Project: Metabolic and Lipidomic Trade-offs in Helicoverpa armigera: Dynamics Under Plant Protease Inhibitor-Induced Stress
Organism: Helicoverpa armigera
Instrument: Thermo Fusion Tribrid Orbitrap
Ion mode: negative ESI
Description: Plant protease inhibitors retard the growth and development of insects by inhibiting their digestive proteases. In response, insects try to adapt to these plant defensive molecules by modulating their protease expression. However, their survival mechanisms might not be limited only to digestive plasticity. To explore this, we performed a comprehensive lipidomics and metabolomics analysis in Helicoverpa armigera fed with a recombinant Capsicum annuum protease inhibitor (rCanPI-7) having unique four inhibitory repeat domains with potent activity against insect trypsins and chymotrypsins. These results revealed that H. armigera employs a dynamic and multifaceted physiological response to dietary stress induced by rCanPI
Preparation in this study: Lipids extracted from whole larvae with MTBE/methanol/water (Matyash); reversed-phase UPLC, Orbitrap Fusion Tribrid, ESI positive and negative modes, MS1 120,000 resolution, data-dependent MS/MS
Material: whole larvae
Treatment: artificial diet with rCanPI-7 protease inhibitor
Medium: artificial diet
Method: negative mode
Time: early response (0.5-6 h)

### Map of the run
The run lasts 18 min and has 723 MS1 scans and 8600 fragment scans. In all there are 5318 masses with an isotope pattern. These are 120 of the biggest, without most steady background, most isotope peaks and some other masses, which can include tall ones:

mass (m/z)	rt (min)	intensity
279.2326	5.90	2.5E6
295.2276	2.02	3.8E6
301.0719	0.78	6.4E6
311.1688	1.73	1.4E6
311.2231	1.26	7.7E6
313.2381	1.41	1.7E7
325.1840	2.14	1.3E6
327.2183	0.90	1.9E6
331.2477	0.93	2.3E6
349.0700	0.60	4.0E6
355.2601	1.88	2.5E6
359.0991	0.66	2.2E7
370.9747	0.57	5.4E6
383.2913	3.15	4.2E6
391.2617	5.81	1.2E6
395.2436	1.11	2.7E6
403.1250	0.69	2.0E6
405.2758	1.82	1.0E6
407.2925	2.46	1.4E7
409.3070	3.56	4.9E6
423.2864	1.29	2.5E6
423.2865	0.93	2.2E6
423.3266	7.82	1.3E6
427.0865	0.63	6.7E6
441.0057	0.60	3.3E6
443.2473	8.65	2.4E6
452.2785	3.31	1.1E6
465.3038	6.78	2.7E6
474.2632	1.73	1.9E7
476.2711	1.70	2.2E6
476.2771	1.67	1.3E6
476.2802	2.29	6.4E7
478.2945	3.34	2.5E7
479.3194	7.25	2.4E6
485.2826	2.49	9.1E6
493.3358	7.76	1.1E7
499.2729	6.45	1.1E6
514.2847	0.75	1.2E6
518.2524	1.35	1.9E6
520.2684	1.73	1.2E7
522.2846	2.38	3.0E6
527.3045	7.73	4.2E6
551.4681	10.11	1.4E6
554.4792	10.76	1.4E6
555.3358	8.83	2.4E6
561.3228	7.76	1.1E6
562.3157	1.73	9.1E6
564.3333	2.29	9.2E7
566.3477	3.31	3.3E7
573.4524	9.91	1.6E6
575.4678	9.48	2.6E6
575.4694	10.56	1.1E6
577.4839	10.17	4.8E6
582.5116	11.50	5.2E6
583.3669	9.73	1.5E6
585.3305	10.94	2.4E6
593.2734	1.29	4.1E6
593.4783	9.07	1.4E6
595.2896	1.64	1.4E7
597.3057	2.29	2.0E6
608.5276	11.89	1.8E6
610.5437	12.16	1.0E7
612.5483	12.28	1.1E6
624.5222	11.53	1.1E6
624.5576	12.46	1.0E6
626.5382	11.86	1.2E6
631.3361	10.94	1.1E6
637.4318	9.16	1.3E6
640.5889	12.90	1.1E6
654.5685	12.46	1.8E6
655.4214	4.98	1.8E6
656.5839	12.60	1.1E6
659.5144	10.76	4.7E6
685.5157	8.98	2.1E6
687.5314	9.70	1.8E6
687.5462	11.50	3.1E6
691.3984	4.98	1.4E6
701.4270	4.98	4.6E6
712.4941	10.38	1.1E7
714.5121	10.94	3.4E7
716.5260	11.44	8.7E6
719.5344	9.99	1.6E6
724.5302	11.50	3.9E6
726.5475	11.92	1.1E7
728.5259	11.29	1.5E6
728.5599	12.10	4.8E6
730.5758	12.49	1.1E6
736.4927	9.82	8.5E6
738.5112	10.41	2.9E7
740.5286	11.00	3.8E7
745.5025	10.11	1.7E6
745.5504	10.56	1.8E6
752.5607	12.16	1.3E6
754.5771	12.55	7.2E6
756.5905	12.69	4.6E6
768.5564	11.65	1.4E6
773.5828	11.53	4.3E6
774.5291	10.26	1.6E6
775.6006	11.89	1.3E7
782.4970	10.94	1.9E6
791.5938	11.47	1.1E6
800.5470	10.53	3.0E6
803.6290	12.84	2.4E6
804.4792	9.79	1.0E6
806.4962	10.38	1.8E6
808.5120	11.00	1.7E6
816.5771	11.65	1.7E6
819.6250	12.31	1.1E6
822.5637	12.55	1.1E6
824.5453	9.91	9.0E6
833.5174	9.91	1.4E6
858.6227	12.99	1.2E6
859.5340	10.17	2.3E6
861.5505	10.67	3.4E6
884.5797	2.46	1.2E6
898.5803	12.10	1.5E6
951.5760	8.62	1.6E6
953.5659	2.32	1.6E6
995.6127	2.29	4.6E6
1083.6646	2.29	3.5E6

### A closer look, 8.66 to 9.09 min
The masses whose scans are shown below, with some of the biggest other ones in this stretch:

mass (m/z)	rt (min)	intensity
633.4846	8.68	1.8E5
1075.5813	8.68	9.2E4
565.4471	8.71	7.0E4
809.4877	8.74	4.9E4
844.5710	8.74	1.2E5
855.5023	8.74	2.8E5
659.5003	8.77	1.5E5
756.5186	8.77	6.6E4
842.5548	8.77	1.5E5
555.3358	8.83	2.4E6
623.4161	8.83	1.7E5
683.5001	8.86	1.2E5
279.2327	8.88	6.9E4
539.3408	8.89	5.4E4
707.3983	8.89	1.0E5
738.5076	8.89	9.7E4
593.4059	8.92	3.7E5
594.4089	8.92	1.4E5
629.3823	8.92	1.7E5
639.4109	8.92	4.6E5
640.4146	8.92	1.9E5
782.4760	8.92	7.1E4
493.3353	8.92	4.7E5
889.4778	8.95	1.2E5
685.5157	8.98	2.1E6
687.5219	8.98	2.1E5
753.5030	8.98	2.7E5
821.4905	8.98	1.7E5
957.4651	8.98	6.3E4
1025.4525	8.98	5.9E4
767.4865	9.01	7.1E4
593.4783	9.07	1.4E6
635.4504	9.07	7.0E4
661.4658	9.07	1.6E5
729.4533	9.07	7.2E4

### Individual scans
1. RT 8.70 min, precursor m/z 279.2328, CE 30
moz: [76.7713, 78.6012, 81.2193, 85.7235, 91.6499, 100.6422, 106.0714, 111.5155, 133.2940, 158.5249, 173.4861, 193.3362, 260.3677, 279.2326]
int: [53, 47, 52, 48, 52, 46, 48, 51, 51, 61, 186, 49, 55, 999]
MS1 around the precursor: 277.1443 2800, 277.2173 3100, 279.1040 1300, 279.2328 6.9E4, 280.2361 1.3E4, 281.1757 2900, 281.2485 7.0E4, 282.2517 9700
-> Tentative composition C18H31O2-. A better scan would help confirm this.

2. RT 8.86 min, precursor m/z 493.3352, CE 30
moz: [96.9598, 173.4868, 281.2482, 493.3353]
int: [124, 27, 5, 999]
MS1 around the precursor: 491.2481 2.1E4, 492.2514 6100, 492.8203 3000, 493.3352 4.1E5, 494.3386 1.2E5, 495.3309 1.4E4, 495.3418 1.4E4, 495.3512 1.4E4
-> Likely formula C29H50O4S ([M-H]-, ion C29H49O4S-). Likely class: Steroids and steroid derivatives.
Chance of each structure for C29H50O4S [M-H]-: CCC(CCC(C)C1CCC2C3=CCC4CC(OS(=O)(=O)O)CCC4(C)C3CCC21C)C(C)C 21% | CC(C)CCCC(C)C1CCC2(C)C3CC=C4CC(OS(=O)(=O)O)CCC4(C)C3(C)CCC12C 4% | other 75%
Annotated peaks: 96.9598 = HO4S- | 281.2482 = C18H33O2- | 493.3353 = precursor

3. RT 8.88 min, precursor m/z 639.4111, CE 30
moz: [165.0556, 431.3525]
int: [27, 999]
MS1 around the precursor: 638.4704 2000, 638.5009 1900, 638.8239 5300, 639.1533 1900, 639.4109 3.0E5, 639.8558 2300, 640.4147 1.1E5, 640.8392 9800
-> Ion formula C35H59O10-; adduct and structure open.
Annotated peaks: 431.3525 = C28H47O3-

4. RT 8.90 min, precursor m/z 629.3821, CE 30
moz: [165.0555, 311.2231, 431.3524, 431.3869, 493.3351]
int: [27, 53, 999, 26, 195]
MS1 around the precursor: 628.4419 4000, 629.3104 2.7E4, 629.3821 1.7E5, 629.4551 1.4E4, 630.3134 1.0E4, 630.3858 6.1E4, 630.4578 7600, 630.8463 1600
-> Appears at about the same time as scan 3, and the two masses fit one molecule, C34H58O8, as [M+HCOO]- there and [M+Cl]- here. So this ion is probably C34H58ClO8-.
Annotated peaks: 311.2231 = C18H31O4- | 431.3524 = C28H47O3-

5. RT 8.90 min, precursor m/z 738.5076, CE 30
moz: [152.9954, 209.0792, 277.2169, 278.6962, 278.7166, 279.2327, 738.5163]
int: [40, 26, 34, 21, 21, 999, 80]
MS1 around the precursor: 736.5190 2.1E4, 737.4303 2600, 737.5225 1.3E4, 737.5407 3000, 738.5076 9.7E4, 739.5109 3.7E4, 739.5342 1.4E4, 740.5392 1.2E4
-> Ion formula C41H73NO8P-; adduct and structure open. Likely class: Glycerophospholipids.
Annotated peaks: 152.9954 = C3H6O5P- | 279.2327 = C18H31O2-

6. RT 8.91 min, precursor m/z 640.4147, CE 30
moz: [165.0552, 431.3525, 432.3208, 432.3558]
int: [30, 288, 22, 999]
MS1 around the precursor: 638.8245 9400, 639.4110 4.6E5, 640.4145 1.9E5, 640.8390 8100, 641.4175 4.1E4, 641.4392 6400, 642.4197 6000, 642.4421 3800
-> Ion formula C35H59O10-; adduct and structure open. What was isolated is the M+1 isotope of that ion.

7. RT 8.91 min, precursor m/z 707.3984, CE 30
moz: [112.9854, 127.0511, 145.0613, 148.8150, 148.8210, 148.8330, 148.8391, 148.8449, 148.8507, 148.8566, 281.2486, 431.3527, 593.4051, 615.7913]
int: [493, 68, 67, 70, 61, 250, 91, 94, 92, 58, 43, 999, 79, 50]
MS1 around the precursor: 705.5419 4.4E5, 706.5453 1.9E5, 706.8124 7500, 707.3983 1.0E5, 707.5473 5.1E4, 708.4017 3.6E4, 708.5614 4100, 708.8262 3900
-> Comes out with scan 3, and together they fit one molecule, C34H58O8, as [M+HCOO]- there and [M+HCOO+HCOONa]- here. The ion is then C36H60NaO12-.
Annotated peaks: 112.9854 = C2H2NaO4- | 281.2486 = C18H33O2-

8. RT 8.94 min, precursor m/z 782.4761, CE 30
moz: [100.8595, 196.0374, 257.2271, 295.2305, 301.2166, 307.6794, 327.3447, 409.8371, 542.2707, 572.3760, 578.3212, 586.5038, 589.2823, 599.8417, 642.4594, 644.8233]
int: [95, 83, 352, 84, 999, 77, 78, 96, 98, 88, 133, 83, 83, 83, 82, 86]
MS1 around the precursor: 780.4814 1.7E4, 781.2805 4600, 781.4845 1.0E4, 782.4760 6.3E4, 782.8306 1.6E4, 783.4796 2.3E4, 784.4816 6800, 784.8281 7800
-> [M-H]- of PE 20:5_20:5, C45H70NO8P (rule-based lipid annotation). Double-bond positions are not determined.
Annotated peaks: 196.0374 = C5H11NO5P- | 257.2271 = C19H29- | 301.2166 = C20H29O2- | 572.3760 = C37H50NO4-

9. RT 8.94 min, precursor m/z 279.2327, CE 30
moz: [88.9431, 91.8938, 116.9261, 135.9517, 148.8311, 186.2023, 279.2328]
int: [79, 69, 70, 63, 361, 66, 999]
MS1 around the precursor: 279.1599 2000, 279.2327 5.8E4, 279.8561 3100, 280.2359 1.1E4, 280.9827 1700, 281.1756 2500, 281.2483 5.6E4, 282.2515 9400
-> Ion formula C18H31O2-; adduct and structure open. Possibly formed in the source.

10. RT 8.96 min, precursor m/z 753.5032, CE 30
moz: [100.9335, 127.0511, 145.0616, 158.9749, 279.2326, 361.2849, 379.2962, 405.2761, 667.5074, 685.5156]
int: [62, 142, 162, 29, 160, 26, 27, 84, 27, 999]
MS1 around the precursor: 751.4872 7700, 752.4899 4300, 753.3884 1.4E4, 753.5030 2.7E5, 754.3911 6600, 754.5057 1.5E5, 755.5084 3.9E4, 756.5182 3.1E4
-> Likely formula C41H70N2O6 ([M-H+HCOONa]-, ion C42H70N2NaO8-). Likely class: Carboxylic acids and derivatives. Another ion of the same compound would help confirm this.
Annotated peaks: 127.0511 = C5H7N2O2- | 145.0616 = C5H9N2O3- | 279.2326 = C18H31O2-

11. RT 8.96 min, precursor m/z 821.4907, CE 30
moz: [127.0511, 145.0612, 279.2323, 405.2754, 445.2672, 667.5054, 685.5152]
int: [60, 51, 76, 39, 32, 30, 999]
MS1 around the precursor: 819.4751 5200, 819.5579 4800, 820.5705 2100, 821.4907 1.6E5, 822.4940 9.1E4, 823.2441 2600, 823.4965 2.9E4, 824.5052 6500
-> Unassigned.

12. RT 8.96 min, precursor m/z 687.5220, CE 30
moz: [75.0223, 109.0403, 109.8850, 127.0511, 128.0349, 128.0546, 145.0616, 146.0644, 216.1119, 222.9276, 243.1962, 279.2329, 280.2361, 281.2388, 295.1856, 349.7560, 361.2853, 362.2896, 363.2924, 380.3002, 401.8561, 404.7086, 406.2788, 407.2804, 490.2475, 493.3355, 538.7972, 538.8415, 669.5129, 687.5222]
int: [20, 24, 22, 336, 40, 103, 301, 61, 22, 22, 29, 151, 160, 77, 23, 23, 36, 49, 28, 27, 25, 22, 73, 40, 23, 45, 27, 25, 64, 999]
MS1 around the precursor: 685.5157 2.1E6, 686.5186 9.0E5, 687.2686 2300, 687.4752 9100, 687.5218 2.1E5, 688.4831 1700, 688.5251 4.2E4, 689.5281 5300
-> Tentative composition C41H69N2O6-. What was isolated is the M+2 isotope of that ion.

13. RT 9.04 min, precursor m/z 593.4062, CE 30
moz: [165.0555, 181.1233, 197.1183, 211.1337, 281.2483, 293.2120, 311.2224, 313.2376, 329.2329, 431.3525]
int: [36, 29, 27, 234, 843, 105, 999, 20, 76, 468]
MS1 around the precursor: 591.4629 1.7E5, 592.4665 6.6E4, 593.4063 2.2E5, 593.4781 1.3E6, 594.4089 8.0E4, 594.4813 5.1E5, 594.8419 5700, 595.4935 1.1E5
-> Appears at about the same time as scan 3, and the two masses fit one molecule, C34H58O8, as [M+HCOO]- there and [M-H]- here. That would make the ion C34H57O8-.
Annotated peaks: 211.1337 = C12H19O3- | 281.2483 = C18H33O2- | 293.2120 = C18H29O3- | 311.2224 = C18H31O4- | 329.2329 = C18H33O5- | 431.3525 = C28H47O3-

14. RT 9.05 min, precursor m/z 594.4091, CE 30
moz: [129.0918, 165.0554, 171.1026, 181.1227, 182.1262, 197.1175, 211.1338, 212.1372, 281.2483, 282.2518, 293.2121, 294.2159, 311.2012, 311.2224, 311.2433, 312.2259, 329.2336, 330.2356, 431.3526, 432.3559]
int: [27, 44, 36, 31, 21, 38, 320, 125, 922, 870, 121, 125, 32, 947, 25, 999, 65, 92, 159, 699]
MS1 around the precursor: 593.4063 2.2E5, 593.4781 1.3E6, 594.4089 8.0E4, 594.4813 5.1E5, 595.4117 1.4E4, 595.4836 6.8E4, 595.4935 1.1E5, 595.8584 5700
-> Tentative composition C34H57O8-. What was isolated is the M+1 isotope of that ion. The spectrum may be mixed.

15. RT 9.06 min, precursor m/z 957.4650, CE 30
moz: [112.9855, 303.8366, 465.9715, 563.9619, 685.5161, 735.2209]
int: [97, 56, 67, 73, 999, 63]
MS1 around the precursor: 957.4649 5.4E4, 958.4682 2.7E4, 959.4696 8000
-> Likely formula C45H80O15P2 ([M+Cl]-, ion C45H80ClO15P2-). Another ion of the same compound would help confirm this.

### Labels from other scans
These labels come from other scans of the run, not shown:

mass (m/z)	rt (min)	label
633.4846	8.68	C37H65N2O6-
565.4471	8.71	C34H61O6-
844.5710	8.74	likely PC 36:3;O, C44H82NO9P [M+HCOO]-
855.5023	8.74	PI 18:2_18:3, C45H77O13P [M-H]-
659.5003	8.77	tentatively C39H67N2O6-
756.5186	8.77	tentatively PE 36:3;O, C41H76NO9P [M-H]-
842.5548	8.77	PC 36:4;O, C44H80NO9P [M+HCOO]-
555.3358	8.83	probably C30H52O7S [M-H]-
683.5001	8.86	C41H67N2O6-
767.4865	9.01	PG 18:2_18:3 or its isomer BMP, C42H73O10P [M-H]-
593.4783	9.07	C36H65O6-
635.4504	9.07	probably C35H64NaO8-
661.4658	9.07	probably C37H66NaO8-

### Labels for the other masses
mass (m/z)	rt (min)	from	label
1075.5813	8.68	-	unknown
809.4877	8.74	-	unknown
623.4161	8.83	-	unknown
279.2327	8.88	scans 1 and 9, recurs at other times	tentatively C18H31O2- (perhaps background, or a peak's tail)
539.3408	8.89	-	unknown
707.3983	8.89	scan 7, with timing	probably C36H60NaO12-, though it may just be [M+CF3COO]- of the molecule that gives 593.4059 (C34H58O8)
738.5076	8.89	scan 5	C41H73NO8P-
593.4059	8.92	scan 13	probably C34H58O8 [M-H]- (the spectrum may be mixed)
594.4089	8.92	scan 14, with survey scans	probably an isotope peak of 593.4059
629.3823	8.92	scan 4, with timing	probably [M+Cl]- of the molecule that gives 593.4059 (C34H58O8)
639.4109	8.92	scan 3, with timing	probably [M+HCOO]- of the molecule that gives 593.4059 (C34H58O8)
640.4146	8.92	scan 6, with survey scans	probably an isotope peak of 639.4109
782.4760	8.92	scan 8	PE 20:5_20:5, C45H70NO8P [M-H]-
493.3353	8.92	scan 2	probably C29H50O4S [M-H]-
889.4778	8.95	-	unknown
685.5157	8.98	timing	probably [M-H]- of the molecule that gives 753.5030 (C41H70N2O6)
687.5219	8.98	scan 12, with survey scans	probably an isotope peak of 685.5157
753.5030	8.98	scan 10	probably C41H70N2O6 [M-H+HCOONa]-
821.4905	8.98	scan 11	unknown
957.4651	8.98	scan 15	probably C45H80O15P2 [M+Cl]-
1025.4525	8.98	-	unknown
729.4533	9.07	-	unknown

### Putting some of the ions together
- At 8.92 min, 3 masses probably come from one molecule, C34H58O8: 593.4059 [M-H]-, 639.4109 [M+HCOO]- and 629.3823 [M+Cl]-.
- At 8.98 min, 2 masses probably come from one molecule, C41H70N2O6: 753.5030 [M-H+HCOONa]- and 685.5157 [M-H]-.